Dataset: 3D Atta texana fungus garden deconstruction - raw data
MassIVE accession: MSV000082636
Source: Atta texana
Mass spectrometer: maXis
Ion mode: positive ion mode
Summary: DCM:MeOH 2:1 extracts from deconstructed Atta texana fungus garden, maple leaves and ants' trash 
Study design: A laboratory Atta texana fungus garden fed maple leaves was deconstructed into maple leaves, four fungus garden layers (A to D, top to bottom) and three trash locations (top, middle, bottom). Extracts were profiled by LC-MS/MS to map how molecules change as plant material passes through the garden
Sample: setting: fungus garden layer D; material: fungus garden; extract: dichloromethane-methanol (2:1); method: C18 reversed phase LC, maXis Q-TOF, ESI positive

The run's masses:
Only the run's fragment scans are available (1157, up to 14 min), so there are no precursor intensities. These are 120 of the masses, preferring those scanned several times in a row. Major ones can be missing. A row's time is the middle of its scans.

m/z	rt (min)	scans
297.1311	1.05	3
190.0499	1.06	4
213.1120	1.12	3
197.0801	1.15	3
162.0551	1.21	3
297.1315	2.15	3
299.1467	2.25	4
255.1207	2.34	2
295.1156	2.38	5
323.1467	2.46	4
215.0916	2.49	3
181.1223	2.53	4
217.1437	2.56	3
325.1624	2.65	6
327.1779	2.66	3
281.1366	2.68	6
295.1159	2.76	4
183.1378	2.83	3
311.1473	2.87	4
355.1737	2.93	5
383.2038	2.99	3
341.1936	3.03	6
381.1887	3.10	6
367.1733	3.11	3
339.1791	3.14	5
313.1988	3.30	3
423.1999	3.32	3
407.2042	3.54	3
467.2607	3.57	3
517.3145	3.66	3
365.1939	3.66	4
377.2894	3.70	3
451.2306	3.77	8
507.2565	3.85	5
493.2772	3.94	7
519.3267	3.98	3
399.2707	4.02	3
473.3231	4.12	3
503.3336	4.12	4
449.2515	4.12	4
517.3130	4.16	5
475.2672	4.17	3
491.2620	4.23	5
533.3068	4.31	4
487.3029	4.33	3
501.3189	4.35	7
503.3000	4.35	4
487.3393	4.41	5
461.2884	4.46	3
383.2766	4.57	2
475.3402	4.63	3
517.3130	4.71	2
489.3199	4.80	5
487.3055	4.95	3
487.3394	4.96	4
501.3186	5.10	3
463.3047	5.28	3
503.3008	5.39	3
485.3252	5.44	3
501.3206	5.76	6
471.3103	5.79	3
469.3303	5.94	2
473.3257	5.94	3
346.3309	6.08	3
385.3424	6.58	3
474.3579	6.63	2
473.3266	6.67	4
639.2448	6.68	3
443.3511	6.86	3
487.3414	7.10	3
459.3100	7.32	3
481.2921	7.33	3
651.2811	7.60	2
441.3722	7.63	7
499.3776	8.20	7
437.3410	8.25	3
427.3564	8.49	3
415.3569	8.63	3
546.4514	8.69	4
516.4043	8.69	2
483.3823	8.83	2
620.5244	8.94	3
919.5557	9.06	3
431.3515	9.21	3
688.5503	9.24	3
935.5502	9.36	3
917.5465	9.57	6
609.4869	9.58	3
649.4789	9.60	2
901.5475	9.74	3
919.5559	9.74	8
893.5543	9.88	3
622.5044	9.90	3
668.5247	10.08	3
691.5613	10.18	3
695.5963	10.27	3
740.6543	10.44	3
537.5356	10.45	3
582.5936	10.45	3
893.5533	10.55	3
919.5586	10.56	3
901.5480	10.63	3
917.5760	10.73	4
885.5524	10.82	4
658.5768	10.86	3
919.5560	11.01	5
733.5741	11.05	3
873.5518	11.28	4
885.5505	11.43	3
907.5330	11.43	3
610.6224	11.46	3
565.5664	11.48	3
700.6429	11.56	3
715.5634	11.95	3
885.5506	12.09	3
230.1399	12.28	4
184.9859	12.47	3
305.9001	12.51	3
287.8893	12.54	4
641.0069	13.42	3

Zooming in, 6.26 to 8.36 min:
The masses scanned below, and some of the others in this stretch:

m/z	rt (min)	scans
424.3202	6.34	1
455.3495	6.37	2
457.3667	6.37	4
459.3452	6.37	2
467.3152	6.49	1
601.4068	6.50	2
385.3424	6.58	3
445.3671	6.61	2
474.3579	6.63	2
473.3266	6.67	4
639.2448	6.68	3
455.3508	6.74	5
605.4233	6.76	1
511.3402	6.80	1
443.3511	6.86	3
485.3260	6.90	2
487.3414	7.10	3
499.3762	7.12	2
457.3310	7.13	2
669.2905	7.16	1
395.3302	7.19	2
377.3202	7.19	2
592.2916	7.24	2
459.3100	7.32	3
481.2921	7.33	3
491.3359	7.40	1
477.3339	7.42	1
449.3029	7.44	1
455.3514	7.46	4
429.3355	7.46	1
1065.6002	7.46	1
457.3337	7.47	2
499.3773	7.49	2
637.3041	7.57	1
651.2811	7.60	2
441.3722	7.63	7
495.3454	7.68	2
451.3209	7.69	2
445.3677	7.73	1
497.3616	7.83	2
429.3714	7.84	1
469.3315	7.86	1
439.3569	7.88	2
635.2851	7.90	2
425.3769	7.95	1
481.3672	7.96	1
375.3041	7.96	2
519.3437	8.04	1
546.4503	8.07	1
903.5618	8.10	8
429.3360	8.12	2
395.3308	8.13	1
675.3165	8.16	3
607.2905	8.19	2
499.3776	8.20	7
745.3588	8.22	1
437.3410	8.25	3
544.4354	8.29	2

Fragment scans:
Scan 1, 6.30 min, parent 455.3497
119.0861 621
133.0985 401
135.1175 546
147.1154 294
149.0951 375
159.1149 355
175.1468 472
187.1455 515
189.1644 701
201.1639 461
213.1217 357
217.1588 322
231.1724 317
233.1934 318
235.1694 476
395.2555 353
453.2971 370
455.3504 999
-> Best ion formula, uncertain: C30H47O3+.

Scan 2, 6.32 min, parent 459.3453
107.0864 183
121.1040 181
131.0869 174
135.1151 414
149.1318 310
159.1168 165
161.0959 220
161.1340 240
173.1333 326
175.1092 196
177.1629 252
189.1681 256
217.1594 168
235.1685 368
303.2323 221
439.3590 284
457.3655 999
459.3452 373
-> Best ion formula, uncertain: C29H47O4+.

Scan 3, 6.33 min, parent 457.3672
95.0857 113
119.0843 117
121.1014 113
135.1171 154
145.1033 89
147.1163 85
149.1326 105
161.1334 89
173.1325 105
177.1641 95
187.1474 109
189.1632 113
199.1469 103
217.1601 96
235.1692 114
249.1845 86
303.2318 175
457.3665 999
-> Likely formula C30H48O3 ([M+H]+, ion C30H49O3+). Likely class: Prenol lipids.
Peak assignments: m/z 95.0857 C7H11+; m/z 149.1326 C11H17+; m/z 173.1325 C13H17+; m/z 177.1641 C13H21+; m/z 187.1474 C14H19+; m/z 189.1632 C14H21+; m/z 199.1469 C15H19+; m/z 235.1692 C15H23O2+; m/z 249.1845 C16H25O2+; m/z 303.2318 C20H31O2+; m/z 457.3665 precursor

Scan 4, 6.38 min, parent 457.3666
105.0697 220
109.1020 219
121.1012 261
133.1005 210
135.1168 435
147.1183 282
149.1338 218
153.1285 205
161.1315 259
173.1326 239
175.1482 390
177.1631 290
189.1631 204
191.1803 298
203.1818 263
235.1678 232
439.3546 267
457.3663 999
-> The ion is C30H49O3+. Likely class: Prenol lipids.
Structure candidates for C30H48O3 [M+H]+, most likely first: Betulinic Acid, C=C(C)C1CCC2(C(=O)O)CCC3(C)C(CCC4C5(C)CCC(O)C(C)(C)C5CCC43C)C12: 0.09; Katonic acid, CC1(C(=O)O)CCC2(C)CCC3(C)C(=CCC4C5(C)CCC(O)C(C)(C)C5CCC43C)C2C1: 0.05; Ursolic acid (Malol), CC1CC(C(=O)O)C2CCC3(C)C(=CCC4C5(C)CCC(O)C(C)(C)C5CCC43C)C2C1C: 0.03; something else: 0.83
Peak assignments: m/z 105.0697 C8H9+; m/z 109.1020 C8H13+; m/z 161.1315 C12H17+; m/z 173.1326 C13H17+; m/z 175.1482 C13H19+; m/z 177.1631 C13H21+; m/z 189.1631 C14H21+; m/z 191.1803 C14H23+; m/z 439.3546 C30H47O2+; m/z 457.3663 precursor

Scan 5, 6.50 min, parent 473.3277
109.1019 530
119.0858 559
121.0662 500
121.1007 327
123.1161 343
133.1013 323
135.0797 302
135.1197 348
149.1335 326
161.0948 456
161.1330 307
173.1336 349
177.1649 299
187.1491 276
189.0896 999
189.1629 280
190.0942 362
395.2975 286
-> Best ion formula, uncertain: C29H45O5+.

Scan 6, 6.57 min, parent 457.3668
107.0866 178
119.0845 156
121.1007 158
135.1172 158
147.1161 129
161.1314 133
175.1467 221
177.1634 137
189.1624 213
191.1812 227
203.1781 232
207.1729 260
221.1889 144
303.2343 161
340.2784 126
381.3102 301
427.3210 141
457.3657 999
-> The ion is C30H49O3+. A better scan would help confirm this.

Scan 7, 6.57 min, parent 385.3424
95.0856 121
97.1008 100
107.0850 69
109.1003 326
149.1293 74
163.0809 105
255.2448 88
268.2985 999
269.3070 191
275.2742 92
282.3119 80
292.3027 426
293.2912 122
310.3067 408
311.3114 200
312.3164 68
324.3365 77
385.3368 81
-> Best ion formula, uncertain: C22H45N2O3+. A better scan would help confirm this.
Peak assignments: m/z 95.0856 C7H11+; m/z 97.1008 C7H13+; m/z 107.0850 C8H11+; m/z 109.1003 C8H13+; m/z 149.1293 C6H17N2O2+; m/z 268.2985 C18H38N+; m/z 275.2742 C20H35+

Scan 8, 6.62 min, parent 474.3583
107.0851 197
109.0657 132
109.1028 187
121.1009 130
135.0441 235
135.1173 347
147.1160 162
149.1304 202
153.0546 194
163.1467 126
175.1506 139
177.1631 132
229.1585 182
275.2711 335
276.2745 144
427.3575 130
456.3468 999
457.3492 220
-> The ion is C29H48NO4+.
Peak assignments: m/z 107.0851 C8H11+; m/z 135.0441 C8H7O2+; m/z 153.0546 C8H9O3+; m/z 177.1631 C13H21+; m/z 229.1585 C16H21O+; m/z 456.3468 C29H46NO3+

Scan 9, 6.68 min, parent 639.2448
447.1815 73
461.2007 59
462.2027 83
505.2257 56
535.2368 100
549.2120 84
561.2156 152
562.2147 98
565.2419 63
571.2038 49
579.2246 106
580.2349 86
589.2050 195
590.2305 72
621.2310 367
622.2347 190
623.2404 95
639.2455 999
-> Likely formula C35H34N4O8 ([M+H]+, ion C35H35N4O8+). Likely class: Tetrapyrroles and derivatives.
Peak assignments: m/z 462.2027 C26H28N3O5+; m/z 505.2257 C33H31NO4+•; m/z 535.2368 C34H33NO5+•; m/z 549.2120 C32H29N4O5+; m/z 561.2156 C33H29N4O5+; m/z 579.2246 C33H31N4O6+; m/z 589.2050 C34H29N4O6+; m/z 621.2310 C35H33N4O7+; m/z 639.2455 precursor

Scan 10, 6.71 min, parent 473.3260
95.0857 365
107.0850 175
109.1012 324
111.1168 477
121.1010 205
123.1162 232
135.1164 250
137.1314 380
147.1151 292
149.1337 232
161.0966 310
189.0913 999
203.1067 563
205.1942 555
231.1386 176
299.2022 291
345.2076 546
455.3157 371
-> Best ion formula, uncertain: C29H45O5+.
Peak assignments: m/z 95.0857 C7H11+; m/z 107.0850 C8H11+; m/z 109.1012 C8H13+; m/z 111.1168 C8H15+; m/z 123.1162 C9H15+; m/z 137.1314 C10H17+; m/z 161.0966 C11H13O+; m/z 189.0913 C12H13O2+; m/z 203.1067 C13H15O2+; m/z 205.1942 C15H25+; m/z 231.1386 C15H19O2+; m/z 345.2076 C21H29O4+; m/z 455.3157 C29H43O4+

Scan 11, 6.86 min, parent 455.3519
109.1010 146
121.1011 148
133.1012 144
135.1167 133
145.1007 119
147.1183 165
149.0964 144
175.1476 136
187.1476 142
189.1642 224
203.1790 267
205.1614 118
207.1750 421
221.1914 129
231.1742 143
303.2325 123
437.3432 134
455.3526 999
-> Likely formula C30H46O3 ([M+H]+, ion C30H47O3+). Likely class: Prenol lipids.
Peak assignments: m/z 109.1010 C8H13+; m/z 149.0964 C10H13O+; m/z 175.1476 C13H19+; m/z 187.1476 C14H19+; m/z 189.1642 C14H21+; m/z 203.1790 C15H23+; m/z 207.1750 C14H23O+; m/z 231.1742 C16H23O+; m/z 303.2325 C20H31O2+; m/z 437.3432 C30H45O2+; m/z 455.3526 precursor

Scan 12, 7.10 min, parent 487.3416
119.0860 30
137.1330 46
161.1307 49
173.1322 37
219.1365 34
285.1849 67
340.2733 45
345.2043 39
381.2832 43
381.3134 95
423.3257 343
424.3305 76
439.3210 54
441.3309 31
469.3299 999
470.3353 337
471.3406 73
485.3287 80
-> Likely formula C30H46O5 ([M+H]+, ion C30H47O5+).
Peak assignments: m/z 137.1330 C10H17+; m/z 285.1849 C19H25O2+; m/z 381.3134 C27H41O+; m/z 423.3257 C29H43O2+; m/z 439.3210 C29H43O3+; m/z 469.3299 C30H45O4+

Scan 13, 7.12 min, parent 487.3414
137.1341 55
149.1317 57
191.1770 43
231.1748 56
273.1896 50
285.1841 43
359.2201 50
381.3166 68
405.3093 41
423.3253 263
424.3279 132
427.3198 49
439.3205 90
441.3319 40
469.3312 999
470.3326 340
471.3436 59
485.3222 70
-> Likely formula C30H46O5 ([M+H]+, ion C30H47O5+).
Peak assignments: m/z 149.1317 C11H17+; m/z 231.1748 C16H23O+; m/z 285.1841 C19H25O2+; m/z 359.2201 C22H31O4+; m/z 381.3166 C27H41O+; m/z 423.3253 C29H43O2+; m/z 427.3198 C28H43O3+; m/z 439.3205 C29H43O3+; m/z 469.3312 C30H45O4+

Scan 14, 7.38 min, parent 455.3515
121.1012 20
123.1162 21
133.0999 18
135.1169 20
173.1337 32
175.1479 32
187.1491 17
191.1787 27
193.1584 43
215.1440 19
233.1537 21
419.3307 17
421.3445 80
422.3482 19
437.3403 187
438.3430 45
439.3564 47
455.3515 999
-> The ion is C30H47O3+.
Peak assignments: m/z 123.1162 C9H15+; m/z 175.1479 C13H19+; m/z 191.1787 C14H23+; m/z 193.1584 C13H21O+; m/z 215.1440 C15H19O+; m/z 233.1537 C15H21O2+; m/z 419.3307 C30H43O+; m/z 437.3403 C30H45O2+; m/z 455.3515 precursor

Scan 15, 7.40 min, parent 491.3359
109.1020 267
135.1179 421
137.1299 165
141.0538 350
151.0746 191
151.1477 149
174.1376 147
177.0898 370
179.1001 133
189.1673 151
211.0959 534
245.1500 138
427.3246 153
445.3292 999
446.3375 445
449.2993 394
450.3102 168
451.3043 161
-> Best ion formula, uncertain: C29H47O6+.

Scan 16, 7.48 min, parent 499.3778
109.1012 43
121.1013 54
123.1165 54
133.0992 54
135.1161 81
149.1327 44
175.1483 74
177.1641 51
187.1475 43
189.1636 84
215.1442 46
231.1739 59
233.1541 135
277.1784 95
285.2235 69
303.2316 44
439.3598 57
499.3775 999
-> The ion is C32H51O4+. Likely class: Prenol lipids.
Peak assignments: m/z 109.1012 C8H13+; m/z 123.1165 C9H15+; m/z 149.1327 C11H17+; m/z 175.1483 C13H19+; m/z 177.1641 C13H21+; m/z 187.1475 C14H19+; m/z 189.1636 C14H21+; m/z 231.1739 C16H23O+; m/z 233.1541 C15H21O2+; m/z 277.1784 C17H25O3+; m/z 303.2316 C20H31O2+; m/z 499.3775 precursor

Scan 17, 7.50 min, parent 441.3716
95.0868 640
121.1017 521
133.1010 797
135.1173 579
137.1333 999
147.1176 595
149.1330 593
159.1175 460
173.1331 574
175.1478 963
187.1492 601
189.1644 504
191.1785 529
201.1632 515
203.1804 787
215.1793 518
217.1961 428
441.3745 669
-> The ion is C30H49O2+. Likely class: Prenol lipids.
Peak assignments: m/z 137.1333 C10H17+; m/z 149.1330 C11H17+; m/z 159.1175 C12H15+; m/z 173.1331 C13H17+; m/z 175.1478 C13H19+; m/z 189.1644 C14H21+; m/z 191.1785 C14H23+; m/z 201.1632 C15H21+; m/z 215.1793 C16H23+; m/z 441.3745 precursor

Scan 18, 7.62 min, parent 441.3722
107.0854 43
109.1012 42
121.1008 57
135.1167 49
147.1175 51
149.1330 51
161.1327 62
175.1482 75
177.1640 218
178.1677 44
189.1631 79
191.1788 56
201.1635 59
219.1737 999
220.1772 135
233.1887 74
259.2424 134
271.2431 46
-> The ion is C30H49O2+.
Peak assignments: m/z 107.0854 C8H11+; m/z 109.1012 C8H13+; m/z 149.1330 C11H17+; m/z 161.1327 C12H17+; m/z 175.1482 C13H19+; m/z 177.1640 C13H21+; m/z 189.1631 C14H21+; m/z 191.1788 C14H23+; m/z 201.1635 C15H21+; m/z 219.1737 C15H23O+; m/z 233.1887 C16H25O+; m/z 259.2424 C19H31+; m/z 271.2431 C20H31+

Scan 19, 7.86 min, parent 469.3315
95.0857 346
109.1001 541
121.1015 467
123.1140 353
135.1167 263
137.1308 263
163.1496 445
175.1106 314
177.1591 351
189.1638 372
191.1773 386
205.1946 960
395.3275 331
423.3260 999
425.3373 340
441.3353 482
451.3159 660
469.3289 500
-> The ion is C30H45O4+. A better scan would help confirm this.

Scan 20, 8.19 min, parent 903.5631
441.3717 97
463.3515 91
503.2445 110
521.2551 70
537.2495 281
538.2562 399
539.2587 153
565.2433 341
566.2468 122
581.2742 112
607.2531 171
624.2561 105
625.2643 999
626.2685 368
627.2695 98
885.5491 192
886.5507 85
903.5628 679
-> Likely formula C55H74N4O7 ([M+H]+, ion C55H75N4O7+). A better scan would help confirm this.
Peak assignments: m/z 441.3717 C30H49O2+; m/z 463.3515 C27H47N2O4+; m/z 537.2495 C32H33N4O4+; m/z 565.2433 C33H33N4O5+; m/z 581.2742 C34H37N4O5+; m/z 607.2531 C35H35N4O6+; m/z 624.2561 C35H36N4O7+•; m/z 625.2643 C35H37N4O7+; m/z 885.5491 C55H73N4O6+; m/z 903.5628 precursor

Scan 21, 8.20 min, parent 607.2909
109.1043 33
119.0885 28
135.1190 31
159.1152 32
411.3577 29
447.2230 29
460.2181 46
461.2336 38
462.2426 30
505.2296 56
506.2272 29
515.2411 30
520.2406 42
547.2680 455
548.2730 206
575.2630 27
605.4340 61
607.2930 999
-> Best ion formula, uncertain: C36H39N4O5+.
Peak assignments: m/z 461.2336 C30H29N4O+; m/z 462.2426 C32H32NO2+; m/z 547.2680 C34H35N4O3+; m/z 575.2630 C35H35N4O4+; m/z 607.2930 precursor

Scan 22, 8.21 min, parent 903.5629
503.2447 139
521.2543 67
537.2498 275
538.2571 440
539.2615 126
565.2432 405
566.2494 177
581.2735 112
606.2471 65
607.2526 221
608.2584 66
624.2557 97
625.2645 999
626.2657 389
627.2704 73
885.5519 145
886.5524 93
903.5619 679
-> Likely formula C55H74N4O7 ([M+H]+, ion C55H75N4O7+). A better scan would help confirm this.
Peak assignments: m/z 537.2498 C32H33N4O4+; m/z 565.2432 C33H33N4O5+; m/z 581.2735 C34H37N4O5+; m/z 606.2471 C37H36NO7+; m/z 607.2526 C35H35N4O6+; m/z 625.2645 C35H37N4O7+; m/z 885.5519 C55H73N4O6+; m/z 903.5619 precursor

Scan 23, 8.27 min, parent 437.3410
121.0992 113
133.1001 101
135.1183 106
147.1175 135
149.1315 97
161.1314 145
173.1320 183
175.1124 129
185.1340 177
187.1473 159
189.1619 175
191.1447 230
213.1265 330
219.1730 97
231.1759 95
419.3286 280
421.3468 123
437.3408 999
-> Likely formula C30H44O2 ([M+H]+, ion C30H45O2+). Likely class: Prenol lipids.
Peak assignments: m/z 149.1315 C11H17+; m/z 161.1314 C12H17+; m/z 173.1320 C13H17+; m/z 175.1124 C12H15O+; m/z 187.1473 C14H19+; m/z 213.1265 C15H17O+; m/z 419.3286 C30H43O+; m/z 437.3408 precursor

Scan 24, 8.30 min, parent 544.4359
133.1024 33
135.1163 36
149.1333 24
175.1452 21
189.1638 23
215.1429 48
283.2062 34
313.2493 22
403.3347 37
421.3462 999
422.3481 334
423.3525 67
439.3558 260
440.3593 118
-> Likely formula C34H54O4 ([M+NH4]+, ion C34H58NO4+). Much of the strong signal is not assigned to this ion.

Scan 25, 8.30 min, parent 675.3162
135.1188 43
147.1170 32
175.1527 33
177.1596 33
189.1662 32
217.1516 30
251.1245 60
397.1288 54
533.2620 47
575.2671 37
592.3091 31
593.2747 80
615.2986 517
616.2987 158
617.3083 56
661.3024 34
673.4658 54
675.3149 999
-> Best ion formula, uncertain: C40H43N4O6+. A better scan would help confirm this.
Peak assignments: m/z 177.1596 C8H21N2O2+; m/z 251.1245 C9H19N2O6+; m/z 397.1288 C23H17N4O3+; m/z 533.2620 C31H37N2O6+; m/z 575.2671 C35H35N4O4+; m/z 593.2747 C35H37N4O5+; m/z 615.2986 C38H39N4O4+; m/z 661.3024 C39H41N4O6+; m/z 675.3149 precursor

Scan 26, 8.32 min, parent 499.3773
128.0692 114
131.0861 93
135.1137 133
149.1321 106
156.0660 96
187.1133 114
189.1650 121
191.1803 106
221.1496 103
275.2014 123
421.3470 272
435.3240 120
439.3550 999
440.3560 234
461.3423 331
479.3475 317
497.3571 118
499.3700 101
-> Best ion formula, uncertain: C32H51O4+. Likely class: Prenol lipids.
Peak assignments: m/z 131.0861 C10H11+; m/z 149.1321 C11H17+; m/z 191.1803 C14H23+; m/z 275.2014 C18H27O2+; m/z 421.3470 C30H45O+; m/z 435.3240 C30H43O2+; m/z 439.3550 C30H47O2+

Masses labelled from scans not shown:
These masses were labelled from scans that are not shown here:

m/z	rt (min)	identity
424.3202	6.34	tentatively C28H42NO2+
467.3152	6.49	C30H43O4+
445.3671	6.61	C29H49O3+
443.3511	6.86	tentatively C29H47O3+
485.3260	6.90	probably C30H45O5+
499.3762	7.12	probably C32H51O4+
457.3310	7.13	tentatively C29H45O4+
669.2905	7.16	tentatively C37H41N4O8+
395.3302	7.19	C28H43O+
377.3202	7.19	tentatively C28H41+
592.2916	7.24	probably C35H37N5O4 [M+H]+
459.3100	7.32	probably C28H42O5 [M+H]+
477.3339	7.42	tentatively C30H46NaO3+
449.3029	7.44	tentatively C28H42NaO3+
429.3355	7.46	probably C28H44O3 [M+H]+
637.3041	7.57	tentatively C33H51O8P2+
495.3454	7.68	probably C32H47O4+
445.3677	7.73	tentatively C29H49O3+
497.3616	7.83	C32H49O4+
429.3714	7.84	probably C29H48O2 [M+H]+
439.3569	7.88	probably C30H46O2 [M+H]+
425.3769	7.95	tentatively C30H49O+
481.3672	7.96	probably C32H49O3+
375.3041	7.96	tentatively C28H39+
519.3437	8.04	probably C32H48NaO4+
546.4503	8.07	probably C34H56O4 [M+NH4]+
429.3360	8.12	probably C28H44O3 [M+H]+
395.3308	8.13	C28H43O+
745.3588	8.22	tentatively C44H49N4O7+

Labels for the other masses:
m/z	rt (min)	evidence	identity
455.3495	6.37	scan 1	tentatively C30H47O3+
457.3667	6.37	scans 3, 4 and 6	probably C30H48O3 [M+H]+
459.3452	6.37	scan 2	tentatively C29H47O4+
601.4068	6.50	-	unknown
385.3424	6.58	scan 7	tentatively C22H45N2O3+
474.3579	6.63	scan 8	C29H48NO4+
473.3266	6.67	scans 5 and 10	tentatively C29H45O5+
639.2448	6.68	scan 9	probably C35H34N4O8 [M+H]+
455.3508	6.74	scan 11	probably C30H46O3 [M+H]+
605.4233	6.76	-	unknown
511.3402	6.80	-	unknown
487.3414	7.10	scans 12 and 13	probably C30H46O5 [M+H]+
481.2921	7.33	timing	probably [M+Na]+ of the molecule that gives 459.3100 (C28H42O5)
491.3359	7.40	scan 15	tentatively C29H47O6+
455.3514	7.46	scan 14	C30H47O3+
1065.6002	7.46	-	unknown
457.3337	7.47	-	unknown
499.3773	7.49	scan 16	C32H51O4+
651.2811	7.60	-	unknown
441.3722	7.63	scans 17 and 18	C30H49O2+
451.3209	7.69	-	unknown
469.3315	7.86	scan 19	probably C30H45O4+
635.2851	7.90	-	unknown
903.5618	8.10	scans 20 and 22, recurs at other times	probably C55H74N4O7 [M+H]+ (perhaps background, or a peak's tail)
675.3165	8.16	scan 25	tentatively C40H43N4O6+
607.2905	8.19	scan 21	tentatively C36H39N4O5+
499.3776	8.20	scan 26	tentatively C32H51O4+
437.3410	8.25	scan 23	probably C30H44O2 [M+H]+
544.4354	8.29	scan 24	probably C34H54O4 [M+NH4]+ (the spectrum may be mixed)

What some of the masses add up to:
- At 7.32 min, 2 masses probably come from one molecule, C28H42O5: 459.3100 [M+H]+ and 481.2921 [M+Na]+.